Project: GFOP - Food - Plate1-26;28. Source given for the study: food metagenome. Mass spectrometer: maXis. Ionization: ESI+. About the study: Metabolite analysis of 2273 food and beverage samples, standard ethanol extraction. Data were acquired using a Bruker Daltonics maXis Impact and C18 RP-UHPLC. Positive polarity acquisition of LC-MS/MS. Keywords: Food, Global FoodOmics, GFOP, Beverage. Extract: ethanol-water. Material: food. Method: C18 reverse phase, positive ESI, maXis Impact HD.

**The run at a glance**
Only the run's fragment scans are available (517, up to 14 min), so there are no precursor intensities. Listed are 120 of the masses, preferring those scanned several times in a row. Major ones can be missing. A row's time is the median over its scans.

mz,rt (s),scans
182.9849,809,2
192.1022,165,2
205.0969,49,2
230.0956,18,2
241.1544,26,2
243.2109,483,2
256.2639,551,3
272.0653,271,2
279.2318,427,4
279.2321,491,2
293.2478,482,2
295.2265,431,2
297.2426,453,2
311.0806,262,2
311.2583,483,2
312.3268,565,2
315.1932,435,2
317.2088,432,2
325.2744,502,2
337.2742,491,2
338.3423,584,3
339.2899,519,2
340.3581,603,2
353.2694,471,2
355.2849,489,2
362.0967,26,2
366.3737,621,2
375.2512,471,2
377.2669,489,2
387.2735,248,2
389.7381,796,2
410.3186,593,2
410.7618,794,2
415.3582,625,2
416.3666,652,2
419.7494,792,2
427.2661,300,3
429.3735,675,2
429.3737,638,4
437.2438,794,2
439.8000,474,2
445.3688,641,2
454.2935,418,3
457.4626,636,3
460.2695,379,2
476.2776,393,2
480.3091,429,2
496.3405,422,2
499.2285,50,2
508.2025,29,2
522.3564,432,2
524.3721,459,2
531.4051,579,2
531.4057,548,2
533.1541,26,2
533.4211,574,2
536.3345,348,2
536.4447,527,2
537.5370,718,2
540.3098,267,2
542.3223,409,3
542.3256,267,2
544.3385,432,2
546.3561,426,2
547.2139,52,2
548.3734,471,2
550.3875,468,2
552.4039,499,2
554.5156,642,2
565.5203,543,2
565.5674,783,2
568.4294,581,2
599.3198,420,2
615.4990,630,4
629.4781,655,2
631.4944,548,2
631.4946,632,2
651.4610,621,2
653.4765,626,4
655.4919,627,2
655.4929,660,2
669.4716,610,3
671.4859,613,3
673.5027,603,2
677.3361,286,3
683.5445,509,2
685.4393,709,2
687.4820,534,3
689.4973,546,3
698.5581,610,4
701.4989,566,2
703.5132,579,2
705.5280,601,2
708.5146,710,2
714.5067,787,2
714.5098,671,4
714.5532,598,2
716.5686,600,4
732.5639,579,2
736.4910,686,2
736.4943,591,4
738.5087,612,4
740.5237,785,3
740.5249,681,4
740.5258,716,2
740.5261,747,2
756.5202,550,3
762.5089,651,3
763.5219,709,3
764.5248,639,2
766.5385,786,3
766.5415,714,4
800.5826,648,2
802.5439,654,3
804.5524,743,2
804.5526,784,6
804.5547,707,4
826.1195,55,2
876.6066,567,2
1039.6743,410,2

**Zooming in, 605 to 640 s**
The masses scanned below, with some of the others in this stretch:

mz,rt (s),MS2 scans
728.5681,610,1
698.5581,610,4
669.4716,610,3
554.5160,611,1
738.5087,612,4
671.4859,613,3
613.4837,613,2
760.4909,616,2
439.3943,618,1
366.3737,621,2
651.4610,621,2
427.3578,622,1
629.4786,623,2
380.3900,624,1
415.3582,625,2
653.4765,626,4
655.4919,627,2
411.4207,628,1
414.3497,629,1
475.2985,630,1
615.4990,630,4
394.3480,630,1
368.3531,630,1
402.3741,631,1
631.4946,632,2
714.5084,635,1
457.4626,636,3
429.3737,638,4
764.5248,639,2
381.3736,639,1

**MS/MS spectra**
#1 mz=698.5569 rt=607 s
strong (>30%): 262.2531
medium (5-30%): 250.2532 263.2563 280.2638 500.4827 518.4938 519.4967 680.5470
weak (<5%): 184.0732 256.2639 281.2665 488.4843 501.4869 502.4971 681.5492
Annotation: C40H76NO8+; most likely C40H75NO8 as [M+H]+. No structure assigned.
Peak assignments: 250.2532 C17H32N+; 262.2531 C18H32N+; 280.2638 C18H34NO+; 500.4827 C34H62NO+; 518.4938 C34H64NO2+; 680.5470 C40H74NO7+ (loss of H2O)

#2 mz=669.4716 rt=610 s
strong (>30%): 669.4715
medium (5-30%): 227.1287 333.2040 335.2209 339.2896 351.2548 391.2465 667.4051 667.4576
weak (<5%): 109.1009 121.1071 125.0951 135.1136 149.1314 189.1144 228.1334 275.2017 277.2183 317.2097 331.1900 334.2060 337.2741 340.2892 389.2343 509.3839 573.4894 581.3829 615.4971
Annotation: Tentative composition C39H66NaO7+. This ion alone may not settle the call.

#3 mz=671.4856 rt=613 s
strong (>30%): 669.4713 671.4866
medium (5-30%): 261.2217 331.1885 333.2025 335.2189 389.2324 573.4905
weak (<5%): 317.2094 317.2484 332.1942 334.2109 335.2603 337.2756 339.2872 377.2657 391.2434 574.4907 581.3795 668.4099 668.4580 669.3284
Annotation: Tentative composition C39H68NaO7+. A better scan would help confirm this.

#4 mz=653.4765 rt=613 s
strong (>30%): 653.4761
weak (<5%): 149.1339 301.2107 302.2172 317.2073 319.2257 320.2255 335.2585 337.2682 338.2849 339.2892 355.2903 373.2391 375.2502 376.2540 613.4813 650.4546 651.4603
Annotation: Tentative composition C39H66NaO6+. A better scan would help confirm this.

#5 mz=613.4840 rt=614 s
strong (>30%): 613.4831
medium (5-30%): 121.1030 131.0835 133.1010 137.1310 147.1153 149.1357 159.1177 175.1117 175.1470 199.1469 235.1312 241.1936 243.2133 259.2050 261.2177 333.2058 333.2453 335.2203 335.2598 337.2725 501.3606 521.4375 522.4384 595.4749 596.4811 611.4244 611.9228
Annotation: C39H65O5+; most likely C39H64O5 as [M+H]+. No structure assigned.

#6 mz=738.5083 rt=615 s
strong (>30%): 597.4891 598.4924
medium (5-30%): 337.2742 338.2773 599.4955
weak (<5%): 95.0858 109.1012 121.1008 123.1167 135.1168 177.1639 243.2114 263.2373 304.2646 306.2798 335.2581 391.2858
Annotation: Lipid: PE 36:5 (C41H72NO8P, [M+H]+). Sum composition; the individual chains are not resolved.
Peak assignments: 263.2373 C18H31O+; 306.2798 C20H36NO+; 337.2742 C21H37O3+; 597.4891 C39H65O4+

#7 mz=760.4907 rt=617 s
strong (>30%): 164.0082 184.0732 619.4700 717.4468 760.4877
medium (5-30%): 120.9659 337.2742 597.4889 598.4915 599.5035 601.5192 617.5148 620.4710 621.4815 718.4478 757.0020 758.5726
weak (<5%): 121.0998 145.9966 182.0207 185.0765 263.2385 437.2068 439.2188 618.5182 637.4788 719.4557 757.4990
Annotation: Comes out with scan 6, and the two masses fit one molecule, C41H72NO8P, as [M+H]+ there and [M+Na]+ here. That would make the ion C41H72NNaO8P+.
Peak assignments: 164.0082 C2H8NNaO4P+; 337.2742 C21H37O3+; 597.4889 C39H65O4+; 599.5035 C39H67O4+; 601.5192 C39H69O4+; 617.5148 C39H69O5+; 717.4468 C39H67NaO8P+ (loss of C2H5N); 760.4877 C41H72NNaO8P+ precursor

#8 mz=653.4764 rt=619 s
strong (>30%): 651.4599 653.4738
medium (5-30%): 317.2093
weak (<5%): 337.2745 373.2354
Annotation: Tentative composition C39H66NaO6+. A better scan would help confirm this.

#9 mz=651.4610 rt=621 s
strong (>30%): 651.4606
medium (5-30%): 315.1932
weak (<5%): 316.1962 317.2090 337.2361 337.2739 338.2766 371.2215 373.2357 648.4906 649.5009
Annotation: Tentative composition C39H64NaO6+.
Peak assignments: 315.1932 C18H28NaO3+; 317.2090 C18H30NaO3+; 337.2739 C21H37O3+; 371.2215 C23H31O4+; 651.4606 C39H64NaO6+ precursor

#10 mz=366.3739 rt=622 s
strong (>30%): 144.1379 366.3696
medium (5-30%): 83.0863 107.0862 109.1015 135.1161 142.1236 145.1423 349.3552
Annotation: The ion is C24H48NO+. A better scan would help confirm this.
Peak assignments: 83.0863 C6H11+; 107.0862 C8H11+; 109.1015 C8H13+; 135.1161 C10H15+; 144.1379 C8H18NO+; 366.3696 C24H48NO+ precursor

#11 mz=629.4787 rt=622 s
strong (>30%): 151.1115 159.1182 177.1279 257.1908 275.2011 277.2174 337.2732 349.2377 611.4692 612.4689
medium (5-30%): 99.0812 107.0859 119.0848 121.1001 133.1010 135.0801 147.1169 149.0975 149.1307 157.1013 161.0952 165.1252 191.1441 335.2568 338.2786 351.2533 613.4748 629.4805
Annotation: Tentative composition C39H65O6+.
Peak assignments: 99.0812 C6H11O+; 107.0859 C8H11+; 119.0848 C9H11+; 121.1001 C9H13+; 133.1010 C10H13+; 135.0801 C9H11O+; 147.1169 C11H15+; 151.1115 C10H15O+; 157.1013 C12H13+; 161.0952 C11H13O+; 177.1279 C12H17O+; 257.1908 C18H25O+; 275.2011 C18H27O2+; 335.2568 C21H35O3+; 337.2732 C21H37O3+; 349.2377 C21H33O4+; 351.2533 C21H35O4+; 611.4692 C39H63O5+ (loss of H2O); 629.4805 C39H65O6+ precursor

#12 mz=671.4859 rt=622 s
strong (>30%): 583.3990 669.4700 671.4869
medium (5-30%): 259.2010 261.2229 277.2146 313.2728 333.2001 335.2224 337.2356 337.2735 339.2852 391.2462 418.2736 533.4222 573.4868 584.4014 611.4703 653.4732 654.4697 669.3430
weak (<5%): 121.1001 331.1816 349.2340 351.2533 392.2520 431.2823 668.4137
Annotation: Tentative composition C39H68NaO7+.
Peak assignments: 121.1001 C9H13+; 277.2146 C16H30NaO2+; 313.2728 C19H37O3+; 335.2224 C20H31O4+; 337.2356 C18H34NaO4+; 337.2735 C21H37O3+; 349.2340 C19H34NaO4+; 351.2533 C21H35O4+; 533.4222 C33H57O5+; 583.3990 C34H56NaO6+ (loss of C5H12O); 653.4732 C39H66NaO6+ (loss of H2O); 671.4869 C39H68NaO7+ precursor
Possible structures for C39H68O7 [M+Na]+ (probability): Uvaricin, CCCCCCCCCCC(OC(C)=O)C1CCC(C2CCC(C(O)CCCCCCCCCCCCC3=CC(C)OC3=O)O2)O1 (0.35); not listed (0.65)

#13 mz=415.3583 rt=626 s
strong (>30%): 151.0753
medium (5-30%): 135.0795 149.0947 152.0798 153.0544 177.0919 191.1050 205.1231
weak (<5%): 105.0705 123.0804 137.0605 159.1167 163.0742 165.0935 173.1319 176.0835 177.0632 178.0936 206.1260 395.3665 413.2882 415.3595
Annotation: The ion is C28H47O2+. A better scan would help confirm this.
Peak assignments: 135.0795 C9H11O+; 151.0753 C9H11O2+; 177.0919 C11H13O2+; 205.1231 C13H17O2+; 415.3595 C28H47O2+ precursor
Possible structures for C28H46O2 [M+H]+ (probability): CC(C)=CCCC(C)CCCC(C)CCCC1(C)CCc2cc(O)c(C)c(C)c2O1 (0.12); CC(C)=CCCC(C)CCCC(C)CCCC1(C)CCc2c(C)c(O)cc(C)c2O1 (0.06); not listed (0.82)

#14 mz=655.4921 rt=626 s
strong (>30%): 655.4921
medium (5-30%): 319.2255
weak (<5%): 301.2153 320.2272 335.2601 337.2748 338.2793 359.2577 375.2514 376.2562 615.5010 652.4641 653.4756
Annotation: C39H68NaO6+; most likely C39H68O6 as [M+Na]+. No structure assigned.
Peak assignments: 301.2153 C20H29O2+; 337.2748 C21H37O3+; 359.2577 C23H35O3+; 655.4921 C39H68NaO6+ precursor

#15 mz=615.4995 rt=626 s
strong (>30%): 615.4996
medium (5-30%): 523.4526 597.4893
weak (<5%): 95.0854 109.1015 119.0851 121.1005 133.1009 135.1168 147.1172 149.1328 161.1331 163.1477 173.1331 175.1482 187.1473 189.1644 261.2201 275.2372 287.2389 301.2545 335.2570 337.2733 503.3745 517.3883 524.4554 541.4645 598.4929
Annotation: Tentative composition C39H67O5+.
Peak assignments: 95.0854 C7H11+; 109.1015 C8H13+; 119.0851 C9H11+; 121.1005 C9H13+; 133.1009 C10H13+; 135.1168 C10H15+; 147.1172 C11H15+; 149.1328 C11H17+; 161.1331 C12H17+; 163.1477 C12H19+; 173.1331 C13H17+; 175.1482 C13H19+; 187.1473 C14H19+; 189.1644 C14H21+; 261.2201 C18H29O+; 275.2372 C19H31O+; 335.2570 C21H35O3+; 337.2733 C21H37O3+; 503.3745 C31H51O5+; 517.3883 C32H53O5+ (loss of C7H14); 523.4526 C36H59O2+ (loss of C3H8O3); 597.4893 C39H65O4+ (loss of H2O); 615.4996 C39H67O5+ precursor

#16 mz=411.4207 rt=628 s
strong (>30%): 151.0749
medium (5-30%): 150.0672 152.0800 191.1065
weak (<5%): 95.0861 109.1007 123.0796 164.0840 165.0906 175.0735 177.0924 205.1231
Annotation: Tentative composition C27H55O2+. The call may need more than this one scan.

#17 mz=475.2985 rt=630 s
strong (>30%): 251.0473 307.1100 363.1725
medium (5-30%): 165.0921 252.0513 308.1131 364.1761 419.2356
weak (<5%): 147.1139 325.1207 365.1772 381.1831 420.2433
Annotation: C28H44O4P+; most likely C28H43O4P as [M+H]+. No structure assigned.
Peak assignments: 251.0473 C12H12O4P+; 307.1100 C16H20O4P+; 363.1725 C20H28O4P+; 419.2356 C24H36O4P+ (loss of C4H8)

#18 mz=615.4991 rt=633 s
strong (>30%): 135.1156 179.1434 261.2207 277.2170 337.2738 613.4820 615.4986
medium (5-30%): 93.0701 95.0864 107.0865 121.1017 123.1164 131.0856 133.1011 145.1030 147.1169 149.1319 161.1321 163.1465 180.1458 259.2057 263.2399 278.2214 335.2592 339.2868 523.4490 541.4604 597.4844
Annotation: Tentative composition C39H67O5+. Likely class: Glycerolipids.
Peak assignments: 93.0701 C7H9+; 95.0864 C7H11+; 121.1017 C9H13+; 123.1164 C9H15+; 131.0856 C10H11+; 133.1011 C10H13+; 147.1169 C11H15+; 149.1319 C11H17+; 161.1321 C12H17+; 179.1434 C12H19O+; 259.2057 C18H27O+; 261.2207 C18H29O+; 277.2170 C18H29O2+; 335.2592 C21H35O3+; 337.2738 C21H37O3+; 523.4490 C36H59O2+ (loss of C3H8O3); 541.4604 C36H61O3+ (loss of C3H6O2); 615.4986 C39H67O5+ precursor

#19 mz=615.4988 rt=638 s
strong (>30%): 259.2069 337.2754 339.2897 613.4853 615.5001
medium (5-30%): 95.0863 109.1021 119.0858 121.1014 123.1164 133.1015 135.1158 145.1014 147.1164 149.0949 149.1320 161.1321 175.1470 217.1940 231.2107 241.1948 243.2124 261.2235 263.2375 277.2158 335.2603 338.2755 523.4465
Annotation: The ion is C39H67O5+.

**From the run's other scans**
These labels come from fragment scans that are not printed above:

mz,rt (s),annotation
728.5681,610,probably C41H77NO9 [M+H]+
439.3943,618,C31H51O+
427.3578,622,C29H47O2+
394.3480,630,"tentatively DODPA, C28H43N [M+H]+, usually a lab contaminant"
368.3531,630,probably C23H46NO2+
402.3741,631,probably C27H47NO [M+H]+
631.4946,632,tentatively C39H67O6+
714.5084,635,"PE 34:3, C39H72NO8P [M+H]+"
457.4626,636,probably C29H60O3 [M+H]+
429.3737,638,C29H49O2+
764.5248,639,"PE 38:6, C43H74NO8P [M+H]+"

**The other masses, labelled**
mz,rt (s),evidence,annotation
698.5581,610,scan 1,probably C40H75NO8 [M+H]+
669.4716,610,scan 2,tentatively C39H66NaO7+
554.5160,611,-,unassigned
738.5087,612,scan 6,"PE 36:5, C41H72NO8P [M+H]+"
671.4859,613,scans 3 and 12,tentatively C39H68NaO7+
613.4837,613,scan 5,probably C39H64O5 [M+H]+
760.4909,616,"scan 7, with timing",probably [M+Na]+ of the molecule that gives 738.5087 (PE 36:5)
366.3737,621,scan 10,probably C24H48NO+
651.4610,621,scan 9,tentatively C39H64NaO6+
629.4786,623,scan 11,tentatively C39H65O6+
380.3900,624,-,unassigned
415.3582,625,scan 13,probably C28H47O2+
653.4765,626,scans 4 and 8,tentatively C39H66NaO6+
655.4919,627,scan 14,probably C39H68O6 [M+Na]+
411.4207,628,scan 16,tentatively C27H55O2+
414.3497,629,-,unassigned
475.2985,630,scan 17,probably C28H43O4P [M+H]+
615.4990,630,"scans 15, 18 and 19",tentatively C39H67O5+
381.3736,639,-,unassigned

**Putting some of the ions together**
- At 612 s, 2 masses probably come from one molecule, PE 36:5 (C41H72NO8P): 738.5087 [M+H]+ and 760.4909 [M+Na]+.